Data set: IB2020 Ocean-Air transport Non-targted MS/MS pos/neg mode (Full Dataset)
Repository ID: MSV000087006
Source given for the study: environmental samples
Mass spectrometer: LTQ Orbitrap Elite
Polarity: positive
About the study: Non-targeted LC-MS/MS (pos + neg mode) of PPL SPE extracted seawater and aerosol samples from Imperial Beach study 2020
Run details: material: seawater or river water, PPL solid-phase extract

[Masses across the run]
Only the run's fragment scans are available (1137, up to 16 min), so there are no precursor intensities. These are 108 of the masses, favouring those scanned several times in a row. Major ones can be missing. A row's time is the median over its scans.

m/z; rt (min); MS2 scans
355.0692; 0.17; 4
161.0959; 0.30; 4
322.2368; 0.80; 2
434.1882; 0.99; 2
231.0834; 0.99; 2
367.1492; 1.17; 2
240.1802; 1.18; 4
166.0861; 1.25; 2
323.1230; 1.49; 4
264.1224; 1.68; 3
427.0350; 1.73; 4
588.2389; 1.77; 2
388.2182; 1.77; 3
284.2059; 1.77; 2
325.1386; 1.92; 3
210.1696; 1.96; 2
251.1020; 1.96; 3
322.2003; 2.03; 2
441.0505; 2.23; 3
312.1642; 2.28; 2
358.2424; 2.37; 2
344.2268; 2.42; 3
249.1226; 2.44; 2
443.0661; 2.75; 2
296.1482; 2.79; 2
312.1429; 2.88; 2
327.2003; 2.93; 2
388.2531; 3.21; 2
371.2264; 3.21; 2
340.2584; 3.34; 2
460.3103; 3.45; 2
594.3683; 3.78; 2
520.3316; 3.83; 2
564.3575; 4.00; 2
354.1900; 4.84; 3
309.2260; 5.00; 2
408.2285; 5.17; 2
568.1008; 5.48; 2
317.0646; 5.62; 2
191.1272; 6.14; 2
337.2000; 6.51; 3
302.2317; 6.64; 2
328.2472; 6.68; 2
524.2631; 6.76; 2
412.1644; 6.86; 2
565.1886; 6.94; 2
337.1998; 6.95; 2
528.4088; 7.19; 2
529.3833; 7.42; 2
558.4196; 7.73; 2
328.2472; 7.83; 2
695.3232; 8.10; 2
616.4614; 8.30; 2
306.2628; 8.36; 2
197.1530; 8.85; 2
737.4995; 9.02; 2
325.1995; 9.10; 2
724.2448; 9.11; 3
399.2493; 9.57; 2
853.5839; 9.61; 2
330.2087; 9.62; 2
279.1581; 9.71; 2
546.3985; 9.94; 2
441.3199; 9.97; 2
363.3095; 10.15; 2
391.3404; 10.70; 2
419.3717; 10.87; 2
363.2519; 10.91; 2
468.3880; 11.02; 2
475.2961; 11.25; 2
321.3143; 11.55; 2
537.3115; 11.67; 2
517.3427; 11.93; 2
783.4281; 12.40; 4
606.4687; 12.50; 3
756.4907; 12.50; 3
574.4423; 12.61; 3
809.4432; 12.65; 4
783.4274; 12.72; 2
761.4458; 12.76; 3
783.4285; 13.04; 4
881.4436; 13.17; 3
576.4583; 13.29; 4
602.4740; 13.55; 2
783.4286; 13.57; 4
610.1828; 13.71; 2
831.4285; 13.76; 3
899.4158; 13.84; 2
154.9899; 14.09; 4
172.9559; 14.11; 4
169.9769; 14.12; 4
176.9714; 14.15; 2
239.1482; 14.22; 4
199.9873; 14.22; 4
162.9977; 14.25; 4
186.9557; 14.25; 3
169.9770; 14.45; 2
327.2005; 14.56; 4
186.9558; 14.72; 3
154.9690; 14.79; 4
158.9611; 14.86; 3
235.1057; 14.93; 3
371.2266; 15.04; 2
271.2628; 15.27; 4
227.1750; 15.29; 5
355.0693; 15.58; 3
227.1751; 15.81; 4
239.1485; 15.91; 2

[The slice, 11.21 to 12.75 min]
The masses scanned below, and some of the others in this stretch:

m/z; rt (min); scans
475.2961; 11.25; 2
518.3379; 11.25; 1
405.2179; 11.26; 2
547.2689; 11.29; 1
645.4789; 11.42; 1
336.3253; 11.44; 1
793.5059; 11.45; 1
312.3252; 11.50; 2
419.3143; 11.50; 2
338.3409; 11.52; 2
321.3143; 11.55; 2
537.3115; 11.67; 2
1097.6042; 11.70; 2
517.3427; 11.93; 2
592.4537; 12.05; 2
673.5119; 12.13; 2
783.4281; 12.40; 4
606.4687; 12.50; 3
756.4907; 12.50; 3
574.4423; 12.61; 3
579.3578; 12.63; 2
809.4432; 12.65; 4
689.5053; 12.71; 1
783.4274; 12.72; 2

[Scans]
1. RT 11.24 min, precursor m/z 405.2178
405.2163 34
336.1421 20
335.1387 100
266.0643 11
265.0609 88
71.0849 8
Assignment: C23H34O4P+; most likely C23H33O4P as [M+H]+. No structure assigned. Confidence 0.87. Likely class: Organic phosphoric acids and derivatives.
Possible structures for C23H33O4P [M+H]+ (probability):
CCC(C)(C)c1ccc(OP(=O)(OC)Oc2ccc(C(C)(C)CC)cc2)cc1 (in silico): 0.17
something else: 0.83
Fragment ions:
405.2163 C23H34O4P+ (precursor)
335.1387 C18H24O4P+
265.0609 C13H14O4P+
71.0849 C5H11+

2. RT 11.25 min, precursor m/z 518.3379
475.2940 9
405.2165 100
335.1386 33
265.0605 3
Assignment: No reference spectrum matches. Candidate ion formulas, none certain: C30H49NO4P+ 0.36.

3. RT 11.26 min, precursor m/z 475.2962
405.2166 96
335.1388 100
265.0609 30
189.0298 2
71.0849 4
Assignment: Ion formula probably C28H44O4P+. Confidence 0.85. Likely class: Organic phosphoric acids and derivatives.
Fragment ions:
405.2166 C23H34O4P+
335.1388 C18H24O4P+
265.0609 C13H14O4P+

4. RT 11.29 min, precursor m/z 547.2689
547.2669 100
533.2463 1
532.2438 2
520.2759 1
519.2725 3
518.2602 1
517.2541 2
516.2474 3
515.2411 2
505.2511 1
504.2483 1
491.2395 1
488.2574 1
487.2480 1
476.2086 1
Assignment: Ion formula probably C34H35N4O3+. Confidence 0.54.
Possible structures for C34H34N4O3 [M+H]+ (probability):
C=CC1=C(C)C2=NC1=CC1=NC(=CC3=C(C)C4=C(O)C5(OC)C(=O)CCC6C(=C5C4=N3)NC(=C2)C6C)C(CC)=C1C: 0.45
something else: 0.55
Fragment ions:
547.2669 C34H35N4O3+ (precursor)
532.2438 C33H32N4O3+•
519.2725 C33H35N4O2+
516.2474 C33H32N4O2+•
515.2411 C33H31N4O2+
504.2483 C32H32N4O2+•
491.2395 C31H31N4O2+
476.2086 C34H26N3+

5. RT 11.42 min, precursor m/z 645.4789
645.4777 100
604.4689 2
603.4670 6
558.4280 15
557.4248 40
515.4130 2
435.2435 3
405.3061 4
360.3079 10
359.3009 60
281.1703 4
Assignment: C36H66N2NaO6+; most likely C36H66N2O6 as [M+Na]+. No structure assigned. Confidence 0.71.
Fragment ions:
645.4777 C36H66N2NaO6+ (precursor)
603.4670 C34H64N2NaO5+
557.4248 C32H58N2NaO4+
435.2435 C21H36N2NaO6+
405.3061 C22H42N2NaO3+
360.3079 C20H42NO4+
359.3009 C21H40N2NaO+
281.1703 C14H26NaO4+

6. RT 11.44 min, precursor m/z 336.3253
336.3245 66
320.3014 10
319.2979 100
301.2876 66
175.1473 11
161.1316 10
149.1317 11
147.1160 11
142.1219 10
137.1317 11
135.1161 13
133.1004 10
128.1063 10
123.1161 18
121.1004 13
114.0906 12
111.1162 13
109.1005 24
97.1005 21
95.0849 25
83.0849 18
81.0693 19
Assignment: A weak lead: FA 22:2 amide, C22H41NO, [M+H]+. Confidence 0.73.
Fragment ions:
336.3245 C22H42NO+ (precursor)
319.2979 C22H39O+
301.2876 C22H37+
175.1473 C13H19+
161.1316 C12H17+
149.1317 C11H17+
147.1160 C11H15+
142.1219 C8H16NO+
137.1317 C10H17+
135.1161 C10H15+
133.1004 C10H13+
128.1063 C7H14NO+
123.1161 C9H15+
121.1004 C9H13+
114.0906 C6H12NO+
111.1162 C8H15+
109.1005 C8H13+
97.1005 C7H13+
95.0849 C7H11+
83.0849 C6H11+
81.0693 C6H9+

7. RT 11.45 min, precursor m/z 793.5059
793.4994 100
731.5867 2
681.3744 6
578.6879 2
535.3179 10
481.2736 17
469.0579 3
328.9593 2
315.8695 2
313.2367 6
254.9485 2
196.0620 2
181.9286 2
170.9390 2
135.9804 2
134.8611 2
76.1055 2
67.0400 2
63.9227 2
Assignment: Ion formula probably C42H74NaO12+. Another ion of the same compound would help confirm this.

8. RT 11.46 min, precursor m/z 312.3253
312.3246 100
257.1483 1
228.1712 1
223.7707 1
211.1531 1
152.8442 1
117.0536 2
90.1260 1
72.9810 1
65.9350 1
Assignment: Composition C20H42NO+; not identified further. A better scan would help confirm this.

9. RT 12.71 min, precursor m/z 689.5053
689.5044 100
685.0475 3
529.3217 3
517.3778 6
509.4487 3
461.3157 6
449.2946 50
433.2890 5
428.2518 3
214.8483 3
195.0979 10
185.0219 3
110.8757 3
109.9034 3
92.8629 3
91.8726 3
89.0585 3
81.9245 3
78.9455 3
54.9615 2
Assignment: C38H70N2NaO7+; most likely C38H70N2O7 as [M+Na]+. No structure assigned. A better scan would help confirm this. Confidence 0.90.
Fragment ions:
689.5044 C38H70N2NaO7+ (precursor)
517.3778 C25H54N2NaO7+
461.3157 C21H46N2NaO7+
449.2946 C23H42N2NaO5+
195.0979 C9H16NaO3+

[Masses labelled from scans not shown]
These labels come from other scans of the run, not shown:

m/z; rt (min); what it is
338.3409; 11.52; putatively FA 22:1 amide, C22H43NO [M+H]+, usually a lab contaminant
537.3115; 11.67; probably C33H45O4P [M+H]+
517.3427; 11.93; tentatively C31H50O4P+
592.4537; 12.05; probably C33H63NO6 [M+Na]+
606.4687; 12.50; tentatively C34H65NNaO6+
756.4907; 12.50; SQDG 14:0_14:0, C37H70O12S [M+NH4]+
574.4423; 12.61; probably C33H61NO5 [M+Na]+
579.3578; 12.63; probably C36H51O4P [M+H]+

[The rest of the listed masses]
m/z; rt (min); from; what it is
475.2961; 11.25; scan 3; tentatively C28H44O4P+
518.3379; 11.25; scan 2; unknown
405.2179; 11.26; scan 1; probably C23H33O4P [M+H]+
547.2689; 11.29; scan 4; tentatively C34H35N4O3+
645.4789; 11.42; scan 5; probably C36H66N2O6 [M+Na]+
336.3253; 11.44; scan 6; tentatively FA 22:2 amide, C22H41NO [M+H]+, usually a lab contaminant
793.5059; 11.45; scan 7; tentatively C42H74NaO12+
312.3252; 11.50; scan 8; probably C20H42NO+
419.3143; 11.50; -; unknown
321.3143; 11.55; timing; probably [M+H-NH3]+ of the molecule that gives 338.3409 (putatively FA 22:1 amide), usually a lab contaminant
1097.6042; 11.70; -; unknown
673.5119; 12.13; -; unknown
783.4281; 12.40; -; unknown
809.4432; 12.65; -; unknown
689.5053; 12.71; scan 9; probably C38H70N2O7 [M+Na]+
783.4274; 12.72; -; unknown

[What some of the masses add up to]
- At 11.52 min, 2 masses probably come from one molecule, putatively FA 22:1 amide (C22H43NO), usually a lab contaminant: 338.3409 [M+H]+ and 321.3143 [M+H-NH3]+.